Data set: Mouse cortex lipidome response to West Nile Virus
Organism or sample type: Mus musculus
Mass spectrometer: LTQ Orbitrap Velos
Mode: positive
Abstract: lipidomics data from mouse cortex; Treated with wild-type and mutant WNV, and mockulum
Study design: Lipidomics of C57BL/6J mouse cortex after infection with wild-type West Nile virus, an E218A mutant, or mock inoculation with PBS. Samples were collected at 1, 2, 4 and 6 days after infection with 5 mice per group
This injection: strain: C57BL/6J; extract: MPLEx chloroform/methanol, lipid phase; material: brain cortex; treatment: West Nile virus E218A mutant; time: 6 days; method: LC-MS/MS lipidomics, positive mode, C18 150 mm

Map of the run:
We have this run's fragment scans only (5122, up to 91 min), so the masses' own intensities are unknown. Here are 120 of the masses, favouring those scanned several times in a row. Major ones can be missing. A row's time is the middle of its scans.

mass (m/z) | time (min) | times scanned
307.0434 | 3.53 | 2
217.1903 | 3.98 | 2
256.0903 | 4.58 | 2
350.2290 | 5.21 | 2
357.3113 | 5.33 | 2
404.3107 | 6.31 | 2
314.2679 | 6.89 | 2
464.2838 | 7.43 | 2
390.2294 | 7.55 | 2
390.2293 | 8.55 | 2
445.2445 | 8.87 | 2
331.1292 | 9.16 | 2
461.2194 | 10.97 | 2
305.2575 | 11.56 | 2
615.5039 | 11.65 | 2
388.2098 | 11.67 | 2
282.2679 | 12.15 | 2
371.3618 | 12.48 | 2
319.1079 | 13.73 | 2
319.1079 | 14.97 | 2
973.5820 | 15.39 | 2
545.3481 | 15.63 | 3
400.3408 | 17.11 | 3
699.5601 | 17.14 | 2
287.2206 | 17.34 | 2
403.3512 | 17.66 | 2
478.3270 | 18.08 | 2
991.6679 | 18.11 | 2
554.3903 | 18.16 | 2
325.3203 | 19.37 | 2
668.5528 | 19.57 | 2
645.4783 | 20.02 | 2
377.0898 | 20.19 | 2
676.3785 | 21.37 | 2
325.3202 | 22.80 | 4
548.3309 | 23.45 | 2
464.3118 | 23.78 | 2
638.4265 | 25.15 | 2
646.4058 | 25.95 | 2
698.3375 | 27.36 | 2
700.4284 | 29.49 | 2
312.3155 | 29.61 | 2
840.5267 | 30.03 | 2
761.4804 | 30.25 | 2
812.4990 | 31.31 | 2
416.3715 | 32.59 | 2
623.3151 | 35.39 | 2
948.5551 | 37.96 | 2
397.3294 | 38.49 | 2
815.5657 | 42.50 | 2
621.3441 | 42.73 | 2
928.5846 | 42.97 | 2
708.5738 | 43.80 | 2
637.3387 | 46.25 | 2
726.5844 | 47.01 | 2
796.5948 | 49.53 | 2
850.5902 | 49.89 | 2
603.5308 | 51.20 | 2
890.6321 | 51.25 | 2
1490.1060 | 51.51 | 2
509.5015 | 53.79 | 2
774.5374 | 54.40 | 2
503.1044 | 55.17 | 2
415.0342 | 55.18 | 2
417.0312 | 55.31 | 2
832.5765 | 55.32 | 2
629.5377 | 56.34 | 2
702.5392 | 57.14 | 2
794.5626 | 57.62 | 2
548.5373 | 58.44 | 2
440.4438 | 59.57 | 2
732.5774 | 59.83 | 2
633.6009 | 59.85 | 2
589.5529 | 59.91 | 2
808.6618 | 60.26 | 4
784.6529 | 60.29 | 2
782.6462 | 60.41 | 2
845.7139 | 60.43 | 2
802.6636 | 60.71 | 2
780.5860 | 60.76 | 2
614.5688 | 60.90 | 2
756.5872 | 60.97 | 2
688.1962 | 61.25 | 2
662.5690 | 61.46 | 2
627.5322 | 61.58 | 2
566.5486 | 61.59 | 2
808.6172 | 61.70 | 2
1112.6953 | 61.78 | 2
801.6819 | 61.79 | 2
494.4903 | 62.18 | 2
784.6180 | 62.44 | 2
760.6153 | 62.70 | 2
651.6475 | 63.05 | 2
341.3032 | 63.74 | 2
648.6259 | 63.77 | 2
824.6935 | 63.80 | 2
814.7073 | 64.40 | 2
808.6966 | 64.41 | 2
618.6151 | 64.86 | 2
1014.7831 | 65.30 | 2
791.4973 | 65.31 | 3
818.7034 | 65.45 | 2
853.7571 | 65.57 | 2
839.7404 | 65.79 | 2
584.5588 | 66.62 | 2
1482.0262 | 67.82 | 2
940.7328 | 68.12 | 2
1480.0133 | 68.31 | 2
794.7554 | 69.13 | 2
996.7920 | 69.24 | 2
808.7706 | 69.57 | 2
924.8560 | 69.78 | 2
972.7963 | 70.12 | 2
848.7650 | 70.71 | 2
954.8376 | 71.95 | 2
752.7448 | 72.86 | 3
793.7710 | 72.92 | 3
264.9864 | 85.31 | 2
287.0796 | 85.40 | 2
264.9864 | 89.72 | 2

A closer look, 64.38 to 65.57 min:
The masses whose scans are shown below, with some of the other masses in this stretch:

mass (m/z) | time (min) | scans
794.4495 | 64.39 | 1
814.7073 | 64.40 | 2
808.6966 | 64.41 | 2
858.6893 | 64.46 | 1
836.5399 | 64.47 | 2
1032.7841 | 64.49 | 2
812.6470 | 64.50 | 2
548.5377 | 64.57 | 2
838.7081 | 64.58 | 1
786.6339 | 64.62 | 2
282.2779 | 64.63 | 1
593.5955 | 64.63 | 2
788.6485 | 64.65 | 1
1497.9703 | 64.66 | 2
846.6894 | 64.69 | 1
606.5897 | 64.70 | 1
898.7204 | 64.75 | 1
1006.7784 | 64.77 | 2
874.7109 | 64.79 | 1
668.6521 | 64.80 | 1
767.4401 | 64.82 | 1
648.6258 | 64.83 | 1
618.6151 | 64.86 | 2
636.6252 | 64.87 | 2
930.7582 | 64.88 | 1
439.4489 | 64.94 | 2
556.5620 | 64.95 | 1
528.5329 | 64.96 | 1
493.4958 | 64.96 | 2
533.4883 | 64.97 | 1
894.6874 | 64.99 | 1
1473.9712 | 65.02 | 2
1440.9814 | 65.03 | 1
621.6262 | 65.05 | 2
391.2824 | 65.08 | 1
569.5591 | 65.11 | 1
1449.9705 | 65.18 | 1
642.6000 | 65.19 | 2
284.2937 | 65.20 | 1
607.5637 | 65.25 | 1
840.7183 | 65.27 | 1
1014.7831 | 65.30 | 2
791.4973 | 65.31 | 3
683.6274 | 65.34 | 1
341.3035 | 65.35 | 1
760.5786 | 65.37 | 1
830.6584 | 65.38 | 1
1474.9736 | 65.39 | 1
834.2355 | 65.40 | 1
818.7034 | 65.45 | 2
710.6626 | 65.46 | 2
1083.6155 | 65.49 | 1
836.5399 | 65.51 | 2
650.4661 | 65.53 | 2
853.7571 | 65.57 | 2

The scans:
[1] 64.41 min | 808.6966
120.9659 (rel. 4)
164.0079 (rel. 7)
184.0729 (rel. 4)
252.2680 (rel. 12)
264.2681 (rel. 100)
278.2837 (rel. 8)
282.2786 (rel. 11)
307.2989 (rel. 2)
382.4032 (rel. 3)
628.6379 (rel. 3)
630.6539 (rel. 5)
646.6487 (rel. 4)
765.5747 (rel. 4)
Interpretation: Ion C49H94NO7+, likely [M+H-H2O]+ of C49H95NO8; structure open.
Annotated peaks:
630.6539 = C43H84NO+
282.2786 = C18H36NO+
278.2837 = C19H36N+
264.2681 = C18H34N+
252.2680 = C17H34N+

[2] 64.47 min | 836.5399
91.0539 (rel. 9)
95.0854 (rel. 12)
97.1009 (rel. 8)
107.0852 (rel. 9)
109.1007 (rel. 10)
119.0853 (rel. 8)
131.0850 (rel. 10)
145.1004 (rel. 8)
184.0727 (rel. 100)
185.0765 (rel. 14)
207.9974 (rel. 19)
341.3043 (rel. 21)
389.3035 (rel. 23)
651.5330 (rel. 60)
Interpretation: PS 40:6, C46H78NO10P, [M+H]+; phosphatidylserine by its class-specific fragments.
Annotated peaks:
389.3035 = C25H41O3+
341.3043 = C21H41O3+
145.1004 = C11H13+
131.0850 = C10H11+
119.0853 = C9H11+
109.1007 = C8H13+
107.0852 = C8H11+
97.1009 = C7H13+
95.0854 = C7H11+
91.0539 = C7H7+

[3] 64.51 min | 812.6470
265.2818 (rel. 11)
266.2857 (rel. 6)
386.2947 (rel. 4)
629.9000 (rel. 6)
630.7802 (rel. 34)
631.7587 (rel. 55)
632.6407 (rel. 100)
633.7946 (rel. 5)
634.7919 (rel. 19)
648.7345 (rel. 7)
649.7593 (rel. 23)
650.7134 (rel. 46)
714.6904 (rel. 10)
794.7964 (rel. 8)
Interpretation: Composition C47H91NO7P+; not identified further. This scan alone may not settle the call. Much of the strong signal is not assigned to this ion.

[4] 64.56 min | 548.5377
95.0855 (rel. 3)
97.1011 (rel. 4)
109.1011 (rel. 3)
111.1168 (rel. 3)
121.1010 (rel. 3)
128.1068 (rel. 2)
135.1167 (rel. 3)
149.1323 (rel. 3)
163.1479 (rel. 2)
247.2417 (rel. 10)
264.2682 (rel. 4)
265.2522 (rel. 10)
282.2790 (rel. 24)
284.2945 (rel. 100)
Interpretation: Composition C36H70NO2+; not identified further.
Annotated peaks:
284.2945 = C18H38NO+
282.2790 = C18H36NO+
265.2522 = C18H33O+
264.2682 = C18H34N+
247.2417 = C18H31+

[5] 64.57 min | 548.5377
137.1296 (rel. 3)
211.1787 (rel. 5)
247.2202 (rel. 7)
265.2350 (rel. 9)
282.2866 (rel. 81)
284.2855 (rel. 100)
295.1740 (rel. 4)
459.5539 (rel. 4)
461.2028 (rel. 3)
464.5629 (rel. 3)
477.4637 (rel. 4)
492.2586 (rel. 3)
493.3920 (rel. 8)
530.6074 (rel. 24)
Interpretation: Composition C36H70NO2+; not identified further. This scan alone may not settle the call. Much of the strong signal is not assigned to this ion.

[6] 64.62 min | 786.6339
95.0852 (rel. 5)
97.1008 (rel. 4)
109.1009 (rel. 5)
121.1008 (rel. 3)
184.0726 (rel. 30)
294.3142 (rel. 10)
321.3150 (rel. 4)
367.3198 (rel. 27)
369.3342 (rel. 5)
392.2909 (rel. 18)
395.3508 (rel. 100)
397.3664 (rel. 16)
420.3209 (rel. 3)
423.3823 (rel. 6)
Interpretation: A weak lead: PE O-40:2, C45H88NO7P, [M+H]+.
Annotated peaks:
423.3823 = C27H51O3+
397.3664 = C25H49O3+
395.3508 = C25H47O3+
392.2909 = C20H43NO4P+
369.3342 = C23H45O3+
367.3198 = C23H43O3+
294.3142 = C20H40N+
184.0726 = C5H15NO4P+
109.1009 = C8H13+
95.0852 = C7H11+

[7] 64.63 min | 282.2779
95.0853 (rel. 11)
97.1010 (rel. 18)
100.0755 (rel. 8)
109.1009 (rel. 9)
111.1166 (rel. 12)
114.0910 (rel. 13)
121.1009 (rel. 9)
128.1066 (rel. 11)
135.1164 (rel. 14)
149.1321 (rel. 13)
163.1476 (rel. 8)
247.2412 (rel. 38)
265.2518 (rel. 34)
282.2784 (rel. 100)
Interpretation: Composition C18H36NO+; not identified further. Likely class: Fatty Acyls.
Annotated peaks:
282.2784 = C18H36NO+ (precursor)
265.2518 = C18H33O+ (NH3 lost)
247.2412 = C18H31+ (H2O + NH3 lost)
149.1321 = C11H17+
135.1164 = C10H15+
128.1066 = C7H14NO+
121.1009 = C9H13+
114.0910 = C6H12NO+
111.1166 = C8H15+
109.1009 = C8H13+
100.0755 = C5H10NO+
97.1010 = C7H13+
95.0853 = C7H11+

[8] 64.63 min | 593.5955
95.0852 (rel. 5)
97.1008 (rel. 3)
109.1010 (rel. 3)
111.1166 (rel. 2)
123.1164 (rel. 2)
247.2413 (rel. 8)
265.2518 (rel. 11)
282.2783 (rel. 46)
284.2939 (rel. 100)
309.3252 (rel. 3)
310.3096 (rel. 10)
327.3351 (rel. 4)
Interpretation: Ion C38H77N2O2+, likely [M+H]+ of C38H76N2O2; structure open.
Annotated peaks:
327.3351 = C20H43N2O+
310.3096 = C20H40NO+
284.2939 = C18H38NO+
282.2783 = C18H36NO+
265.2518 = C18H33O+
247.2413 = C18H31+
95.0852 = C7H11+
Chance of each structure for C38H76N2O2 [M+H]+:
N-[1-(octadecanoylamino)ethyl]octadecanamide, CCCCCCCCCCCCCCCCCC(=O)NC(C)NC(=O)CCCCCCCCCCCCCCCCC 0.38
other 0.62

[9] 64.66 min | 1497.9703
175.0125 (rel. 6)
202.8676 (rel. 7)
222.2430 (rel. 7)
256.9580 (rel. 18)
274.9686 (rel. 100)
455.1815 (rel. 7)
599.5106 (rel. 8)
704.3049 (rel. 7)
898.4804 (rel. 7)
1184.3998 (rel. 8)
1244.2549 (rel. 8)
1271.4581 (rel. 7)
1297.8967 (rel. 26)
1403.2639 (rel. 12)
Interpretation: Tentative composition C83H144NaO17P2+.
Annotated peaks:
274.9686 = C3H10NaO9P2+
256.9580 = C3H8NaO8P2+
175.0125 = C4H9NaO4P+

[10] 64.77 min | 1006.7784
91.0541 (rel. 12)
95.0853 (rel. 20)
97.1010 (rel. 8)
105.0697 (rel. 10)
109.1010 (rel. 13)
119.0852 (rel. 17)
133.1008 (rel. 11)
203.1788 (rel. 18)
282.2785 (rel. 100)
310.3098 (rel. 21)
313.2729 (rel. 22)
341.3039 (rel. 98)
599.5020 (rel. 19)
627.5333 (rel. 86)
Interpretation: Tentative composition C59H109NO9P+.
Annotated peaks:
627.5333 = C41H71O4+
599.5020 = C39H67O4+
341.3039 = C21H41O3+
313.2729 = C19H37O3+
310.3098 = C20H40NO+
282.2785 = C18H36NO+
203.1788 = C15H23+
133.1008 = C10H13+
119.0852 = C9H11+
109.1010 = C8H13+
105.0697 = C8H9+
97.1010 = C7H13+
95.0853 = C7H11+
91.0541 = C7H7+
Chance of each structure for C59H108NO9P [M+H]+:
CCCCCC=CCC=CCC=CCC=CCCCC(=O)OC(COC(=O)CCCCCCCCCCCCCCCCC)COP(=O)(O)OCCNC(=O)CCCCCCCCCCCCCCC 0.25
CCCCCC=CCC=CCC=CCC=CCCCC(=O)OCC(COP(=O)(O)OCCNC(=O)CCCCCCCCCCCCCCC)OC(=O)CCCCCCCCCCCCCCCCC 0.20
other 0.55

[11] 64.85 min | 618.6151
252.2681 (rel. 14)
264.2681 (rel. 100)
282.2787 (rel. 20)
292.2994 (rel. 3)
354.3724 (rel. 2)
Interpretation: The fragments point to ceramide: Cer 18:1;O2/23:0, C41H81NO3, [M+H-H2O]+.
Annotated peaks:
282.2787 = C18H36NO+
264.2681 = C18H34N+
252.2681 = C17H34N+

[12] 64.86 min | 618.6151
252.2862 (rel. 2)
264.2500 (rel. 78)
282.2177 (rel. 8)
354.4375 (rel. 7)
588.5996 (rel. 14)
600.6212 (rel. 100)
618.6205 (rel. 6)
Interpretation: Composition C41H80NO2+; not identified further. This scan alone may not settle the call. Much of the strong signal is not assigned to this ion.

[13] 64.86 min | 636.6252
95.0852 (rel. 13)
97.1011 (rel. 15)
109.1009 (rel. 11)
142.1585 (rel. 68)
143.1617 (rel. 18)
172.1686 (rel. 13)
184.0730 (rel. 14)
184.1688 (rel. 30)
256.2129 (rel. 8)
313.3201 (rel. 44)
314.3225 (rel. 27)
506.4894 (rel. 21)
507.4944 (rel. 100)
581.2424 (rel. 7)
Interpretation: Tentative composition C41H82NO3+. Much of the strong signal is not assigned to this ion.

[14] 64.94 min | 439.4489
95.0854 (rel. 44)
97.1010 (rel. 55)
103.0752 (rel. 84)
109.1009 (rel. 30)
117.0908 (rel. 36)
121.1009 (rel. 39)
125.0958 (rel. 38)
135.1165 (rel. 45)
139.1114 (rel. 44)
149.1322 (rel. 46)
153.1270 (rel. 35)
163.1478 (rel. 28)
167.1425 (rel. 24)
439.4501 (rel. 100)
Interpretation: Ion C29H59O2+, likely [M+H]+ of C29H58O2; structure open. Likely class: Fatty Acyls.
Annotated peaks:
439.4501 = C29H59O2+ (precursor)
167.1425 = C11H19O+
163.1478 = C12H19+
153.1270 = C10H17O+
149.1322 = C11H17+
139.1114 = C9H15O+
135.1165 = C10H15+
125.0958 = C8H13O+
121.1009 = C9H13+
117.0908 = C6H13O2+
109.1009 = C8H13+
103.0752 = C5H11O2+
97.1010 = C7H13+
95.0854 = C7H11+
Chance of each structure for C29H58O2 [M+H]+:
Methyl octacosanoate, CCCCCCCCCCCCCCCCCCCCCCCCCCCC(=O)OC 0.24
ethyl heptacosanoate, CCCCCCCCCCCCCCCCCCCCCCCCCCC(=O)OCC 0.04
pentyl tetracosanoate, CCCCCCCCCCCCCCCCCCCCCCCC(=O)OCCCCC 0.04
other 0.68

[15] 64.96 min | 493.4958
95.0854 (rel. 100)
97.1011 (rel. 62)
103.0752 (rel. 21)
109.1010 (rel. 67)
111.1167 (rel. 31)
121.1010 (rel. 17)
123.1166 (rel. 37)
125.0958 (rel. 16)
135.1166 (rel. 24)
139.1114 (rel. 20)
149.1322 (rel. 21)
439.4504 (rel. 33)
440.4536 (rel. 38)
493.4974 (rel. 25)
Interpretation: Tentative composition C33H65O2+. Another ion of the same compound would help confirm this.
Annotated peaks:
493.4974 = C33H65O2+ (precursor)
439.4504 = C29H59O2+ (C4H6 lost)
149.1322 = C11H17+
139.1114 = C9H15O+
135.1166 = C10H15+
125.0958 = C8H13O+
123.1166 = C9H15+
121.1010 = C9H13+
111.1167 = C8H15+
109.1010 = C8H13+
103.0752 = C5H11O2+
97.1011 = C7H13+
95.0854 = C7H11+

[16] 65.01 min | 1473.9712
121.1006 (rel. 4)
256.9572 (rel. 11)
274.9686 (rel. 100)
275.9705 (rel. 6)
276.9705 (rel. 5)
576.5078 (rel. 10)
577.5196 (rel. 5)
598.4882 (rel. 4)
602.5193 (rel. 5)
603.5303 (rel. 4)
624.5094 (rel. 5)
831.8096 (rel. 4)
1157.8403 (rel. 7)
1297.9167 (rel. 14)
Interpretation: Tentative composition C81H144NaO17P2+.
Annotated peaks:
274.9686 = C3H10NaO9P2+
256.9572 = C3H8NaO8P2+
121.1006 = C9H13+

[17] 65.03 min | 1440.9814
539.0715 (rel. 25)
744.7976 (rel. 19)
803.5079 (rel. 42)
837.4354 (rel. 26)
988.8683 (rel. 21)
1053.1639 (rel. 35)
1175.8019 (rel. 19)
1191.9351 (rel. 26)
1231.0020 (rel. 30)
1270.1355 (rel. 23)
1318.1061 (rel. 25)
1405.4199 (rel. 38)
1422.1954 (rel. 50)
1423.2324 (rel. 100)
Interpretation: Tentative composition C79H144NO17P2+. Much of the strong signal is not assigned to this ion.

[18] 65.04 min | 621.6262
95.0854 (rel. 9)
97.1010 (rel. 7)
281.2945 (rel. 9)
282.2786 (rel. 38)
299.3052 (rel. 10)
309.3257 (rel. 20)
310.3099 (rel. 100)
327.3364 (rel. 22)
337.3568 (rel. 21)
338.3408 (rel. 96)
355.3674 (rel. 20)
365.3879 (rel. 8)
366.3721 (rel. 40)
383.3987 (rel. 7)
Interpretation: Ion C40H81N2O2+, likely [M+H]+ of C40H80N2O2; structure open.
Annotated peaks:
383.3987 = C24H51N2O+
366.3721 = C24H48NO+
365.3879 = C24H49N2+
355.3674 = C22H47N2O+
338.3408 = C22H44NO+
337.3568 = C22H45N2+
327.3364 = C20H43N2O+
310.3099 = C20H40NO+
309.3257 = C20H41N2+
299.3052 = C18H39N2O+
282.2786 = C18H36NO+
281.2945 = C18H37N2+
97.1010 = C7H13+
95.0854 = C7H11+
Chance of each structure for C40H80N2O2 [M+H]+:
CCCCCCCCCCCCCCCCCCCC(=O)NCCNC(=O)CCCCCCCCCCCCCCCCC (in silico) 0.21
other 0.79

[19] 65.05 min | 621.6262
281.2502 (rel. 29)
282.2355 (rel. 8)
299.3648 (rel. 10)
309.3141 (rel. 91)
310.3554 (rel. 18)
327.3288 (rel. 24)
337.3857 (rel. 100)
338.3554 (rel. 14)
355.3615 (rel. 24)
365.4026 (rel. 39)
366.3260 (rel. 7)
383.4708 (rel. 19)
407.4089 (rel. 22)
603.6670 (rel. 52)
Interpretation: Composition C40H81N2O2+; not identified further. This scan alone may not settle the call.

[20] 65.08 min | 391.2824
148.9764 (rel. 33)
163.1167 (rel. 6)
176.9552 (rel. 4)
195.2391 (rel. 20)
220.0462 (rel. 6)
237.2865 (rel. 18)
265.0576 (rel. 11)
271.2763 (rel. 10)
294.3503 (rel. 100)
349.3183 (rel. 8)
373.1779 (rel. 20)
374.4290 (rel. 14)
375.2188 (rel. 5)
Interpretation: Tentative composition C24H39O4+. This scan alone may not settle the call. Much of the strong signal is not assigned to this ion.

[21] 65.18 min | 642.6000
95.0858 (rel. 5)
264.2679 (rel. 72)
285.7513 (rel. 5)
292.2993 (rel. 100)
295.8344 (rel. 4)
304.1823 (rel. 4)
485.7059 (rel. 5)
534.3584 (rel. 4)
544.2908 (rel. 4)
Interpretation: Probably Cer 39:0;O4, C39H79NO5, as [M+H]+.
Annotated peaks:
292.2993 = C20H38N+
264.2679 = C18H34N+
95.0858 = C7H11+

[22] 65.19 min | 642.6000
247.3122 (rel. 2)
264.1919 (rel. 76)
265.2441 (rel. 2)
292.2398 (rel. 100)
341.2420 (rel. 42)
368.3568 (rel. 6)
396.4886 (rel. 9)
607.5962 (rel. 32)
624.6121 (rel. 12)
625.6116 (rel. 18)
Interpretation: Tentative composition C39H80NO5+. Likely class: Sphingolipids.
Annotated peaks:
292.2398 = C19H32O2+•

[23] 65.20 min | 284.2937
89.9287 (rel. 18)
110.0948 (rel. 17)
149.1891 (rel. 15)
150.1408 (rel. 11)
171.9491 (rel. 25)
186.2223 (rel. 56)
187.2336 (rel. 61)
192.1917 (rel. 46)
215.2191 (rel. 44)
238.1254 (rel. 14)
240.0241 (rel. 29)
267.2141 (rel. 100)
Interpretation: Tentative composition C18H38NO+.

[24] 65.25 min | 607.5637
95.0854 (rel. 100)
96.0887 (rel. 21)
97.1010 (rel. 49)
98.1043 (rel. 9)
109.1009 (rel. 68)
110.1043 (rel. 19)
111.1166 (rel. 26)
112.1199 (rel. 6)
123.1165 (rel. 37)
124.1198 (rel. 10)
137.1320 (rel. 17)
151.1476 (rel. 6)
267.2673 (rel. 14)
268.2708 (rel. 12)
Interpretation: Composition C39H75O4+; not identified further. Likely class: Glycerolipids.
Annotated peaks:
267.2673 = C18H35O+
151.1476 = C11H19+
137.1320 = C10H17+
123.1165 = C9H15+
111.1166 = C8H15+
109.1009 = C8H13+
97.1010 = C7H13+
95.0854 = C7H11+

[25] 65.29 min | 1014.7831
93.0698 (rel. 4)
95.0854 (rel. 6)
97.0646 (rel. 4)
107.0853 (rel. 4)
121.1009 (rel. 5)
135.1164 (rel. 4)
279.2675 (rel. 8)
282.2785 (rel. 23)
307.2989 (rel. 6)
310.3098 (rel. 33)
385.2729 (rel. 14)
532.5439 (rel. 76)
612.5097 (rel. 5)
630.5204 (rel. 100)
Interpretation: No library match. No confident formula. Fragments with one fitting formula: 121.1009 C9H13+, 95.0854 C7H11+.

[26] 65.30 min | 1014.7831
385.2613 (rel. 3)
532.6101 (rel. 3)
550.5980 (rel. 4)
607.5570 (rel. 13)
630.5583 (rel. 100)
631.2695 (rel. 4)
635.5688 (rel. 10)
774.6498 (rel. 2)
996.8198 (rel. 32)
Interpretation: Tentative composition C61H109NO8P+.

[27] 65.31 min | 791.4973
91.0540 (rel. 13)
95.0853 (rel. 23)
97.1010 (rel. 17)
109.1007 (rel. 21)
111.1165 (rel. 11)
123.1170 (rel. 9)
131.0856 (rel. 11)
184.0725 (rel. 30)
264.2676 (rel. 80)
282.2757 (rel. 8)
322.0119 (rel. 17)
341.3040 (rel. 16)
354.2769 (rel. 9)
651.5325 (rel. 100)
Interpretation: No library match. No confident formula. Fragments with one fitting formula: 131.0856 C10H11+, 123.1170 C9H15+, 111.1165 C8H15+, 109.1007 C8H13+, 97.1010 C7H13+, 95.0853 C7H11+, 91.0540 C7H7+.

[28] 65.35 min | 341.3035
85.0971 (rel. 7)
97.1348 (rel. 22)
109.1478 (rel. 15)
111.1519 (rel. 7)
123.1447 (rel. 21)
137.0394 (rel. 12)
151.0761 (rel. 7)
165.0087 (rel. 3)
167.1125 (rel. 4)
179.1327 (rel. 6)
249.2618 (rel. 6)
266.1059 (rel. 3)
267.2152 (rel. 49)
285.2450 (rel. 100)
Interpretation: Tentative composition C21H41O3+. This scan alone may not settle the call.

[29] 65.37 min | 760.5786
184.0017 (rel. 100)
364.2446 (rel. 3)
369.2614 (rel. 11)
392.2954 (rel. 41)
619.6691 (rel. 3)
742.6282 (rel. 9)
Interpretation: Tentative composition C42H83NO8P+. This scan alone may not settle the call.

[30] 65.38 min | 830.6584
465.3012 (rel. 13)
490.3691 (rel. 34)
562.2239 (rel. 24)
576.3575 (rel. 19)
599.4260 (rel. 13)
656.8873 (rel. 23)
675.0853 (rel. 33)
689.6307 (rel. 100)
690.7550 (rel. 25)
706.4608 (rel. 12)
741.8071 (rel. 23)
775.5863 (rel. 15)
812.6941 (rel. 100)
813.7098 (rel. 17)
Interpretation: Tentative composition C47H93NO8P+. This scan alone may not settle the call.

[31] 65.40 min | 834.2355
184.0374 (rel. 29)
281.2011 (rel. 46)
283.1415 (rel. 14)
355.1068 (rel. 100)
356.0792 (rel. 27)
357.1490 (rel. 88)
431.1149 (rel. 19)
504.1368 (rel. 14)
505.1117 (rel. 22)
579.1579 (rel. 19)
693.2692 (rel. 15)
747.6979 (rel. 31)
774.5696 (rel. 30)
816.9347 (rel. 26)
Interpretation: Likely siloxane background ion. This scan alone may not settle the call.

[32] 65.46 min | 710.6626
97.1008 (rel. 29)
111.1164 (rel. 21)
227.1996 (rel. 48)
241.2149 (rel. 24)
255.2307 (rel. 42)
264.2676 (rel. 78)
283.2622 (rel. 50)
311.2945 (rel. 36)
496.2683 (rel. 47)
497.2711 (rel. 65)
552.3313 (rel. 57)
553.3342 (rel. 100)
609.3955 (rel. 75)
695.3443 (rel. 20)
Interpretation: Tentative composition C44H88NO5+.

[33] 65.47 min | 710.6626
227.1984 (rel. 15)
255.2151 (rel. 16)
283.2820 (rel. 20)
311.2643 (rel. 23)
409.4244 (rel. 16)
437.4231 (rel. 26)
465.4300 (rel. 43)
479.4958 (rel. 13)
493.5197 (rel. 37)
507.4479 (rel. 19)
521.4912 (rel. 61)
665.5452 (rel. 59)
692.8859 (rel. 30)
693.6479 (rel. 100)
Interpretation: Tentative composition C44H88NO5+.

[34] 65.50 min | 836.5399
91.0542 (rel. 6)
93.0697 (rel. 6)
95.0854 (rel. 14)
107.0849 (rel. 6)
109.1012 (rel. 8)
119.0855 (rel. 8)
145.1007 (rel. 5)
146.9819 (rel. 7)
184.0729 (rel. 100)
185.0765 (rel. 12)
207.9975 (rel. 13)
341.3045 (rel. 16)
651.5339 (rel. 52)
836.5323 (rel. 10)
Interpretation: Ion C46H79NO10P+, likely [M+H]+ of C46H78NO10P; structure open.
Annotated peaks:
836.5323 = C46H79NO10P+ (precursor)
341.3045 = C21H41O3+
184.0729 = C5H15NO4P+
145.1007 = C11H13+
119.0855 = C9H11+
109.1012 = C8H13+
107.0849 = C8H11+
95.0854 = C7H11+
93.0697 = C7H9+
91.0542 = C7H7+

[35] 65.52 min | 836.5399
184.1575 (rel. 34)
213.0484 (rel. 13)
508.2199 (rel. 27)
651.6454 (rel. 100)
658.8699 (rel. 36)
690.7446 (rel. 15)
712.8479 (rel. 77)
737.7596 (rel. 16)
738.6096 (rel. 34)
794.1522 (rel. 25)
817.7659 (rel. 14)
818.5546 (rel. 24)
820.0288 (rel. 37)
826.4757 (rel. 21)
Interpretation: Composition C46H79NO10P+; not identified further. This scan alone may not settle the call.

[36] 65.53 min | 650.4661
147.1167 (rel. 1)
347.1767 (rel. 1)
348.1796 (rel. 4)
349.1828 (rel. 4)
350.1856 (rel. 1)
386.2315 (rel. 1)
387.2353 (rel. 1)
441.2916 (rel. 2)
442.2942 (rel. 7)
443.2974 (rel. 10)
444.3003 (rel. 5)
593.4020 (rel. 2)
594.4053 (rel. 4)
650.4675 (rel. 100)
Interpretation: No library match. No confident formula. Neutral losses: C4H8 to 594.4053. Fragments with one fitting formula: 147.1167 C11H15+.

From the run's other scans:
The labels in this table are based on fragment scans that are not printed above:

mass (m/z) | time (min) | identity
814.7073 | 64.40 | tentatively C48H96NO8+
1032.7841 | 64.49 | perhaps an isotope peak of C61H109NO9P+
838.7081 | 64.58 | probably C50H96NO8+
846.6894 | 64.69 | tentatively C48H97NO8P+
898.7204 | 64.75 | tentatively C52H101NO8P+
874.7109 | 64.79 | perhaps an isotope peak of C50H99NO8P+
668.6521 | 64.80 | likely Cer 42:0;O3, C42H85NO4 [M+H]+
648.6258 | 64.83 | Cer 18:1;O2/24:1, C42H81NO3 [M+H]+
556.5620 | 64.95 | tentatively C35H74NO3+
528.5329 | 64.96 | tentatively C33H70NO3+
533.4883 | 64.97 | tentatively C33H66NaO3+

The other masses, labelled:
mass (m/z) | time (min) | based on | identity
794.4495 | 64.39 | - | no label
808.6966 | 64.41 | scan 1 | probably C49H95NO8 [M+H-H2O]+
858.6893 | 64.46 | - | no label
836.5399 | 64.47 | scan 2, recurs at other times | PS 40:6, C46H78NO10P [M+H]+ (perhaps background, or a peak's tail)
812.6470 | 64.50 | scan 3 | probably C47H91NO7P+ (the spectrum may be mixed)
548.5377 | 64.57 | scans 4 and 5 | C36H70NO2+
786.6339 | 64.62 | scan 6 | tentatively PE O-40:2, C45H88NO7P [M+H]+
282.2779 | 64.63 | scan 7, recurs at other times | C18H36NO+ (perhaps background, or a peak's tail)
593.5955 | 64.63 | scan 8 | probably C38H76N2O2 [M+H]+
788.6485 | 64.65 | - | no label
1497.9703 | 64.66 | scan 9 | tentatively C83H144NaO17P2+
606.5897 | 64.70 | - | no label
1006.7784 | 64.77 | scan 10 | tentatively C59H109NO9P+
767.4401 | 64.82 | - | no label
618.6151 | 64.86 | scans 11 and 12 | Cer 18:1;O2/23:0, C41H81NO3 [M+H-H2O]+
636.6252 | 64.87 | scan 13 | tentatively C41H82NO3+ (the spectrum may be mixed)
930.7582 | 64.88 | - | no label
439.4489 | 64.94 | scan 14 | probably C29H58O2 [M+H]+
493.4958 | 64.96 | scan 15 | tentatively C33H65O2+
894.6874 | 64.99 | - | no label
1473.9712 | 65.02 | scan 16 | tentatively C81H144NaO17P2+
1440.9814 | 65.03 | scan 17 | tentatively C79H144NO17P2+ (the spectrum may be mixed)
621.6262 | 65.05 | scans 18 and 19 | probably C40H80N2O2 [M+H]+
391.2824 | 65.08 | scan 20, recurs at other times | tentatively C24H39O4+ (the spectrum may be mixed) (perhaps background, or a peak's tail)
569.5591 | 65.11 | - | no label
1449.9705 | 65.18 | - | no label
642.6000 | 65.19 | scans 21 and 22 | likely Cer 39:0;O4, C39H79NO5 [M+H]+
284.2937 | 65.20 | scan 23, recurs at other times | tentatively C18H38NO+ (perhaps background, or a peak's tail)
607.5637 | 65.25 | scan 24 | C39H75O4+
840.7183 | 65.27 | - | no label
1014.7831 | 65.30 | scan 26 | tentatively C61H109NO8P+
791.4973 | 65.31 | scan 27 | no label
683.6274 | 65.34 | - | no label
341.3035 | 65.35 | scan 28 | tentatively C21H41O3+
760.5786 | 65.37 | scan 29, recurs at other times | tentatively C42H83NO8P+ (perhaps background, or a peak's tail)
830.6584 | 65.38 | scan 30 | tentatively C47H93NO8P+
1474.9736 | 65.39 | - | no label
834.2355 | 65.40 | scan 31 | probably a siloxane background ion
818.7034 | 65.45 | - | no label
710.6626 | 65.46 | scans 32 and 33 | tentatively C44H88NO5+
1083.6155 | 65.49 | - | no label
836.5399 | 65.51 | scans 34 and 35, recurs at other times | probably C46H78NO10P [M+H]+ (perhaps background, or a peak's tail)
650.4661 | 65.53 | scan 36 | no label
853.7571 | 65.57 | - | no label